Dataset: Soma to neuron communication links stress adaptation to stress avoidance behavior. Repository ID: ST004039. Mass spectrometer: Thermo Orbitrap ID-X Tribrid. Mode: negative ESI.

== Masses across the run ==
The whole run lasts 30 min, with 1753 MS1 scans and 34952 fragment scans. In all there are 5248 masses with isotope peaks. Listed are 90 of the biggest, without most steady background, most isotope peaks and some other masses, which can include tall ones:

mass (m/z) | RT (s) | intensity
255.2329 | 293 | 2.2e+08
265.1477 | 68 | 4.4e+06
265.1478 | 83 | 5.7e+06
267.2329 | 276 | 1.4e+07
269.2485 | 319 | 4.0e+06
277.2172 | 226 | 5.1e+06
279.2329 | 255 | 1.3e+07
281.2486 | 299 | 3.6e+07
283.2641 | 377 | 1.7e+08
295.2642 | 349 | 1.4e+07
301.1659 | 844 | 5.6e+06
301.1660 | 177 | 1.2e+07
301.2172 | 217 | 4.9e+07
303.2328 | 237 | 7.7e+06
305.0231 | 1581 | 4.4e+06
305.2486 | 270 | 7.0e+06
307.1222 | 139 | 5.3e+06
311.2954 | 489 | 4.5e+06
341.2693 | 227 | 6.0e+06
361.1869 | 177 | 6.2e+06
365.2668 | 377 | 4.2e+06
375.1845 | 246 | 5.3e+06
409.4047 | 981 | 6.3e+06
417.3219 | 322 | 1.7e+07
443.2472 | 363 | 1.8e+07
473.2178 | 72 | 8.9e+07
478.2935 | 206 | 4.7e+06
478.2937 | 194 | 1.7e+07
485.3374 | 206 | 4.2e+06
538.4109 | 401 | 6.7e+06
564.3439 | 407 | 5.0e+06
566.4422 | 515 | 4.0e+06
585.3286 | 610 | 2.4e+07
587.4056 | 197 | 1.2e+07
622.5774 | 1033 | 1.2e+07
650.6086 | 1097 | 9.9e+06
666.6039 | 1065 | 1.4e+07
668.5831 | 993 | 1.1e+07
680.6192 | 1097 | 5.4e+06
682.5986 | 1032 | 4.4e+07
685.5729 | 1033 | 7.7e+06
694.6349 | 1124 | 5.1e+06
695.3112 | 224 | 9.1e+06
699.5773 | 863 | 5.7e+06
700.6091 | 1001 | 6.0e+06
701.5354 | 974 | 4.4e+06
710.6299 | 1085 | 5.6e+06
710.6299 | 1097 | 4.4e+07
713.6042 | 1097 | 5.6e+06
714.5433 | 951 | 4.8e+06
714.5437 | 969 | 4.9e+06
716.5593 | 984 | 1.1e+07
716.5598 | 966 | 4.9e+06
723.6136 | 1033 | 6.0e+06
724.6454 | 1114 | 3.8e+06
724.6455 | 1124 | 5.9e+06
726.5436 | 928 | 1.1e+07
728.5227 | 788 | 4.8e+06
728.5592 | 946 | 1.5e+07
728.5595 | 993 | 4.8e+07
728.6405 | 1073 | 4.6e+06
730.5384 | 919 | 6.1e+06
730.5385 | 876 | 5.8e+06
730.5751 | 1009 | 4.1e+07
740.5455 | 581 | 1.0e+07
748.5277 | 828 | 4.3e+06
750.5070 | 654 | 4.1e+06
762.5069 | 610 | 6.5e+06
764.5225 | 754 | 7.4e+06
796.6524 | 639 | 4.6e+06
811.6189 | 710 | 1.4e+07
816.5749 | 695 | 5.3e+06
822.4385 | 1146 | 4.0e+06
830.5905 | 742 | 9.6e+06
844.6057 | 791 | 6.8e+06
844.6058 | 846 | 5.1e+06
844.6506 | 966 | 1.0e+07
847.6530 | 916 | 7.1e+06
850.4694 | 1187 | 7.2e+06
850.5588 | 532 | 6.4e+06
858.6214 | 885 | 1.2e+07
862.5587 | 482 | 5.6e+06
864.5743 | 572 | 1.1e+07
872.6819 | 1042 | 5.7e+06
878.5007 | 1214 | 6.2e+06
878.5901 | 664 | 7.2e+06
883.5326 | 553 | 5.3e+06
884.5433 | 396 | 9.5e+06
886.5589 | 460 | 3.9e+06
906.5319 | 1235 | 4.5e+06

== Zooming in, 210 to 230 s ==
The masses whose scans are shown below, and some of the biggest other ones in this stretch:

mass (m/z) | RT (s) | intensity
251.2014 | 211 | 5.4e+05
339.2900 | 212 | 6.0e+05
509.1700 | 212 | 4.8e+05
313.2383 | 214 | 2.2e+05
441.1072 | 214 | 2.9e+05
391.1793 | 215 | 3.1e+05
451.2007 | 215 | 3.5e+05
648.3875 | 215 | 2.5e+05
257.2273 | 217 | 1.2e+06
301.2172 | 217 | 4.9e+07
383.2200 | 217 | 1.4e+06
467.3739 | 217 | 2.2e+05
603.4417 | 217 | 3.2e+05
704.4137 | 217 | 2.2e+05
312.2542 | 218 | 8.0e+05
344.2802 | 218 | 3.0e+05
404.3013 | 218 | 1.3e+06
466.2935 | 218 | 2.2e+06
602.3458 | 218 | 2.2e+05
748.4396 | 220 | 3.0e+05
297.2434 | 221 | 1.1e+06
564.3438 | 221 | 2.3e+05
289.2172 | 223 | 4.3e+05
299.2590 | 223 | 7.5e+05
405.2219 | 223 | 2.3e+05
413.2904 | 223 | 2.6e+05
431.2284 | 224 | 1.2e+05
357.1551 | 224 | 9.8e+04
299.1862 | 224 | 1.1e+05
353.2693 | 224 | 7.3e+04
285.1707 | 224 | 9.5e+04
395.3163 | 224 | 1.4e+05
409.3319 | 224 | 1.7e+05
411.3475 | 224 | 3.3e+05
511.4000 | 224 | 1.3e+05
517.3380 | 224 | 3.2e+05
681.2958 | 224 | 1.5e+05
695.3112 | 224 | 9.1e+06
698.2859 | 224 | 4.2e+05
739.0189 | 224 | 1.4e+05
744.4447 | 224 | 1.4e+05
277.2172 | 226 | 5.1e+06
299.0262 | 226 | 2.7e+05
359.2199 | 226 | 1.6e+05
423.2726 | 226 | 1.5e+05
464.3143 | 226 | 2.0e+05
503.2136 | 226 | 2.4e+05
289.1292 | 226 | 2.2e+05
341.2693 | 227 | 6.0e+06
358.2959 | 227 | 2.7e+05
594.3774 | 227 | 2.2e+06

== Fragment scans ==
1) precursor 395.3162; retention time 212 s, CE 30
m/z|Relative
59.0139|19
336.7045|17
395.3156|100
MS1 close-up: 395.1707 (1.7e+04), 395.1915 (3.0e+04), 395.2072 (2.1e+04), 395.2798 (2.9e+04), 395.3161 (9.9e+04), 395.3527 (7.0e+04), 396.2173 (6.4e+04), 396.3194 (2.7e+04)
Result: Best ion formula, uncertain: C24H43O4-. This scan alone may not settle the call. The spectrum may be mixed.
Peak assignments:
m/z 395.3156 C24H43O4- (precursor)
m/z 59.0139 C2H3O2-

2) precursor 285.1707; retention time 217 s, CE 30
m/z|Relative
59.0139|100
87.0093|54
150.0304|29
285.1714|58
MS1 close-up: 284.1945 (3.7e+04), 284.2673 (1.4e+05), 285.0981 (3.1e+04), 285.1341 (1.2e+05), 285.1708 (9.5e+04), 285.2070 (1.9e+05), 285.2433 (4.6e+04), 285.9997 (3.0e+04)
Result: Best ion formula, uncertain: C15H25O5-. The spectrum may be mixed.
Peak assignments:
m/z 285.1714 C15H25O5- (precursor)
m/z 87.0093 C3H3O3-
m/z 59.0139 C2H3O2-

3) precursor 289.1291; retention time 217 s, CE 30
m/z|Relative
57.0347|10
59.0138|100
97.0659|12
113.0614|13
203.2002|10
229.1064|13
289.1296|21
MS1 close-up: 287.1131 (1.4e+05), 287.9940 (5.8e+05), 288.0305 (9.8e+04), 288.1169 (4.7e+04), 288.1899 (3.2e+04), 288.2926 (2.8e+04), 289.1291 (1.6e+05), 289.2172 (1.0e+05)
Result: Best ion formula, uncertain: C13H21O7-.
Peak assignments:
m/z 289.1296 C13H21O7- (precursor)
m/z 113.0614 C6H9O2-
m/z 97.0659 C6H9O-
m/z 59.0138 C2H3O2-
m/z 57.0347 C3H5O-

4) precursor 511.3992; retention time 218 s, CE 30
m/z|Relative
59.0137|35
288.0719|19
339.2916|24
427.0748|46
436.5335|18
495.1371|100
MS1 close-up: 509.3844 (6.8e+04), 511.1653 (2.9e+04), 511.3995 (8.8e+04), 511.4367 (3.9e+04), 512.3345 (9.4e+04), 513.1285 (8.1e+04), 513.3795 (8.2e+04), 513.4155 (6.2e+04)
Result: Best ion formula, uncertain: C30H55O6-. This scan alone may not settle the call. Some main peaks are unassigned, so the spectrum may be mixed.

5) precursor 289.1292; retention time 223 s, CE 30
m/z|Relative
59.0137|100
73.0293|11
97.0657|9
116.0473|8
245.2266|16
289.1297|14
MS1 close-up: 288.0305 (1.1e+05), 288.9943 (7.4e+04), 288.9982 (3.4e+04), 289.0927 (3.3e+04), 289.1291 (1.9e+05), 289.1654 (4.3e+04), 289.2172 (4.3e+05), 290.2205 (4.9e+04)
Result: Best ion formula, uncertain: C13H21O7-. The spectrum may be mixed.
Peak assignments:
m/z 289.1297 C13H21O7- (precursor)
m/z 97.0657 C6H9O-
m/z 73.0293 C3H5O2-
m/z 59.0137 C2H3O2-

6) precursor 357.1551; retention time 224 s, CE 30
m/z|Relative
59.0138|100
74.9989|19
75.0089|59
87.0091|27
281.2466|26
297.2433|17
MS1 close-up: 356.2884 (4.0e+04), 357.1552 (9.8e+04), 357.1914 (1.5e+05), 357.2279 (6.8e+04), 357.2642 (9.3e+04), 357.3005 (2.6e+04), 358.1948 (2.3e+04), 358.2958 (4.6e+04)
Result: Best ion formula, uncertain: C17H25O8-. The spectrum may be mixed.
Peak assignments:
m/z 87.0091 C3H3O3-
m/z 75.0089 C2H3O3-
m/z 59.0138 C2H3O2-

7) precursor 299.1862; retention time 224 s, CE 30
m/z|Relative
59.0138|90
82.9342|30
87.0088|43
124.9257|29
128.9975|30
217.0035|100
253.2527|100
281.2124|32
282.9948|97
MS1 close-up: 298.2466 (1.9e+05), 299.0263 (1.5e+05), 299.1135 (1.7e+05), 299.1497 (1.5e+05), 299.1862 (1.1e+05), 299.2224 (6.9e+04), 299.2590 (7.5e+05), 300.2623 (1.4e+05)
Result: Best ion formula, uncertain: C16H27O5-. This scan alone may not settle the call. The spectrum may be mixed.

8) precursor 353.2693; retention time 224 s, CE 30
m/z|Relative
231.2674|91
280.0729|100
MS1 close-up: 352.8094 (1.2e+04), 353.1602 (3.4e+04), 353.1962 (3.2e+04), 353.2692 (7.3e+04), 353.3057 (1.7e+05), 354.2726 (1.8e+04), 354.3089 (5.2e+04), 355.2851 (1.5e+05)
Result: Best ion formula, uncertain: C21H37O4-. This scan alone may not settle the call. The spectrum may be mixed.

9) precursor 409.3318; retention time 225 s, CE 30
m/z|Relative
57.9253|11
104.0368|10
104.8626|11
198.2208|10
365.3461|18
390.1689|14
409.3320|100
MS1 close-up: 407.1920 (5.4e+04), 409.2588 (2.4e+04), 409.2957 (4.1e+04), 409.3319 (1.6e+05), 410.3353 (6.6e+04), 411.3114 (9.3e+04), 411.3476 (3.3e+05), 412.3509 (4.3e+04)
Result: Ion formula C25H45O4-; adduct and structure open. This scan alone may not settle the call.

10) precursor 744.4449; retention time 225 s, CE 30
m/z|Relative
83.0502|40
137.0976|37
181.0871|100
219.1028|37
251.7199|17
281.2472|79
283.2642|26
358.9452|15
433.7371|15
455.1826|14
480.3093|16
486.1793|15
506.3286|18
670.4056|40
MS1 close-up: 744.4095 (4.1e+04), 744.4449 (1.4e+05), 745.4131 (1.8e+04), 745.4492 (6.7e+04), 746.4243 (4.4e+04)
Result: Best ion formula, uncertain: C38H67NO11P-.
Peak assignments:
m/z 480.3093 C23H47NO7P-
m/z 283.2642 C18H35O2-
m/z 219.1028 C13H15O3-
m/z 181.0871 C10H13O3-
m/z 137.0976 C9H13O-
m/z 83.0502 C5H7O-

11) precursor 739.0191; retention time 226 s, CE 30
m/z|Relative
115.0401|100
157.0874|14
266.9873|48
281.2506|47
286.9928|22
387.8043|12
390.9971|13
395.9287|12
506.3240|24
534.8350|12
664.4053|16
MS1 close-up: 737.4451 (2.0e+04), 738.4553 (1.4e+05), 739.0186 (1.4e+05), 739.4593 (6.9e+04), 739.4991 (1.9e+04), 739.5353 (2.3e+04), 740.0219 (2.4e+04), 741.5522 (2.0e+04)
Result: No confident match or formula. The spectrum may be mixed.

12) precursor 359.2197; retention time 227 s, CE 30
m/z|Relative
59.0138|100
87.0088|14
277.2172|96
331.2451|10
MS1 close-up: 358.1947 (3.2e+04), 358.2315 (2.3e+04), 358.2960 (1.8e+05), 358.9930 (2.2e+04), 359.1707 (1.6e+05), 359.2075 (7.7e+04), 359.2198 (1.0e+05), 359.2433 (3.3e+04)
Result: Best ion formula, uncertain: C20H32NaO4-. This ion alone may not settle the call. The spectrum may be mixed.
Peak assignments:
m/z 277.2172 C18H29O2- (loss of C2H3NaO2)
m/z 87.0088 C3H3O3-
m/z 59.0138 C2H3O2-

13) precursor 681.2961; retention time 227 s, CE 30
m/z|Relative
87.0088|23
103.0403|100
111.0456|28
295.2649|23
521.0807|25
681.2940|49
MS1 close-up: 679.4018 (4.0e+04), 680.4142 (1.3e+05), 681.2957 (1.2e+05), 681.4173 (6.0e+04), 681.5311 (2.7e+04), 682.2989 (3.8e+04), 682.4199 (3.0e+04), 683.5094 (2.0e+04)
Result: Unassigned.

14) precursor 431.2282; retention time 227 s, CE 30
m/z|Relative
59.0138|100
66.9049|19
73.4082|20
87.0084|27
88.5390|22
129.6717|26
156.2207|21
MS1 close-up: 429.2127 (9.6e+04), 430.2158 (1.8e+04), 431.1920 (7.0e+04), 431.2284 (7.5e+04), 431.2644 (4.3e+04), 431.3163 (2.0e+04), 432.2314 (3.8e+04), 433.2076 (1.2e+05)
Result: Best ion formula, uncertain: C21H35O9-. The spectrum may be mixed.
Peak assignments:
m/z 87.0084 C3H3O3-
m/z 59.0138 C2H3O2-

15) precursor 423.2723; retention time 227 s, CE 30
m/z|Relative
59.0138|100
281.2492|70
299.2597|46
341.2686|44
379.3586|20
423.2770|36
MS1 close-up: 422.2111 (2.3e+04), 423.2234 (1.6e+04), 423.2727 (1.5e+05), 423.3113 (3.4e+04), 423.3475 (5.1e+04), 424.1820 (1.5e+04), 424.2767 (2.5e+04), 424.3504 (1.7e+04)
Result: Ion formula C22H40NaO6-; adduct and structure open. This ion alone may not settle the call.
Peak assignments:
m/z 423.2770 C22H40NaO6- (precursor)
m/z 299.2597 C18H35O3-
m/z 281.2492 C18H33O2-
m/z 59.0138 C2H3O2-

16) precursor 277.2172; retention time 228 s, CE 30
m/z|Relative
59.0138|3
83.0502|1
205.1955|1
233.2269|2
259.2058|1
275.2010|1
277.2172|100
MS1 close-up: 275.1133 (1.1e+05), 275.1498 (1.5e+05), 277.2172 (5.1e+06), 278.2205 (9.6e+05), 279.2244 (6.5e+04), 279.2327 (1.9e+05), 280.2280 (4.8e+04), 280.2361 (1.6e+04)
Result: Ion formula C18H29O2-; adduct and structure open. Class: Fatty Acyls.
Peak assignments:
m/z 277.2172 C18H29O2- (precursor)
m/z 259.2058 C18H27O- (loss of H2O)
m/z 233.2269 C17H29- (loss of CO2)
m/z 205.1955 C15H25- (loss of C3H4O2)
m/z 83.0502 C5H7O-
m/z 59.0138 C2H3O2-

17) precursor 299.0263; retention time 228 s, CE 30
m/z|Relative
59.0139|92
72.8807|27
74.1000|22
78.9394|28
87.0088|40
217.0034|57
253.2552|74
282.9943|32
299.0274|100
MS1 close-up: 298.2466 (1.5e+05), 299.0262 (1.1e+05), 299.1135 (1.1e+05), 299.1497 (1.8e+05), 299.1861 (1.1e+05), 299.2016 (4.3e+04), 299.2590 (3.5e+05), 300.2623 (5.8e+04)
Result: Unassigned. The spectrum may be mixed.

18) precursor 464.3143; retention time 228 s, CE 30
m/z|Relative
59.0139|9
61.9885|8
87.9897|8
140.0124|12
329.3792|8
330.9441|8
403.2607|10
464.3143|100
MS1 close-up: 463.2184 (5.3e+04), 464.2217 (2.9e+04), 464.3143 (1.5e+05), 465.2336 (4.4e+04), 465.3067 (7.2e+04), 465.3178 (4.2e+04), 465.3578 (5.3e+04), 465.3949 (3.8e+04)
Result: Best ion formula, uncertain: C23H47NO6P-. Class: Glycerophospholipids.
Peak assignments:
m/z 464.3143 C23H47NO6P- (precursor)
m/z 403.2607 C21H40O5P- (loss of C2H7NO)
m/z 140.0124 C2H7NO4P-
m/z 59.0139 C2H3O2-

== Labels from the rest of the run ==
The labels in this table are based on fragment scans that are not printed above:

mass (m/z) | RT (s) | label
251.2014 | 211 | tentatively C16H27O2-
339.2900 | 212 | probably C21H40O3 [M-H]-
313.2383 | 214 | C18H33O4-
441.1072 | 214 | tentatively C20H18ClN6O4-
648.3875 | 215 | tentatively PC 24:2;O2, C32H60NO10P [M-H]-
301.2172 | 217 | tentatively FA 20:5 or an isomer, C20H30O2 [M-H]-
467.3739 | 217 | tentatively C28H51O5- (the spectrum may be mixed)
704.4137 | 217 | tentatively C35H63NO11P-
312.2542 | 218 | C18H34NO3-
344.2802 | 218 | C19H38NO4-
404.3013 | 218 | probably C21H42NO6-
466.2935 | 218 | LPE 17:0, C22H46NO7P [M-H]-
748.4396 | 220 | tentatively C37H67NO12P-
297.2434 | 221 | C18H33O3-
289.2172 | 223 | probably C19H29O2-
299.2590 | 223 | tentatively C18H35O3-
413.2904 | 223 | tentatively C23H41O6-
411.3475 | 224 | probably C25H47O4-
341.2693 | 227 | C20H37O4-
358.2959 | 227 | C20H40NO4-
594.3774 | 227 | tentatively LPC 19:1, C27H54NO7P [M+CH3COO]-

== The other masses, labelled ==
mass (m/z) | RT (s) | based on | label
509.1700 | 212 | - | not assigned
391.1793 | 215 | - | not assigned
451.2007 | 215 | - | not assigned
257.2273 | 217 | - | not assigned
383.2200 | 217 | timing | probably [M-H+CH3COONa]- of the molecule that gives 301.2172 (tentatively FA 20:5 or an isomer)
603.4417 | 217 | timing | probably [2M-H]- of the molecule that gives 301.2172 (tentatively FA 20:5 or an isomer)
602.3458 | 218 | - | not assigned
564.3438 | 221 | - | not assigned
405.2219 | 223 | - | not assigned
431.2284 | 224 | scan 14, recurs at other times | tentatively C21H35O9- (the spectrum may be mixed) (perhaps background, or a peak's tail)
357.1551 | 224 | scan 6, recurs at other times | tentatively C17H25O8- (the spectrum may be mixed) (perhaps background, or a peak's tail)
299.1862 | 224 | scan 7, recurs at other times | tentatively C16H27O5- (the spectrum may be mixed) (perhaps background, or a peak's tail)
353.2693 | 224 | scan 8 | tentatively C21H37O4- (the spectrum may be mixed)
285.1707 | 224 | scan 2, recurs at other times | tentatively C15H25O5- (the spectrum may be mixed) (perhaps background, or a peak's tail)
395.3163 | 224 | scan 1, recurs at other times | tentatively C24H43O4- (the spectrum may be mixed) (perhaps background, or a peak's tail)
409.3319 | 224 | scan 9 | probably C25H45O4-
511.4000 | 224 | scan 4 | tentatively C30H55O6- (the spectrum may be mixed)
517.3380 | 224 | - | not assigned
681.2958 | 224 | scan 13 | not assigned
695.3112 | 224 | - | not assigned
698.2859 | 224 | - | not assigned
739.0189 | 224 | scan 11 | not assigned
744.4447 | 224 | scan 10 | tentatively C38H67NO11P-
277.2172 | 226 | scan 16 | C18H29O2-
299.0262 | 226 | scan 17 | not assigned
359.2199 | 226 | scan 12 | tentatively C20H32NaO4- (the spectrum may be mixed)
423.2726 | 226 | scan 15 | probably C22H40NaO6-
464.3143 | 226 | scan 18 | tentatively C23H47NO6P-
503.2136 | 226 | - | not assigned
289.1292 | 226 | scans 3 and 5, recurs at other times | tentatively C13H21O7- (perhaps background, or a peak's tail)

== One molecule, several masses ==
- At 217 s, 3 masses probably come from one molecule, tentatively FA 20:5 or an isomer (C20H30O2): 301.2172 [M-H]-, 383.2200 [M-H+CH3COONa]- and 603.4417 [2M-H]-.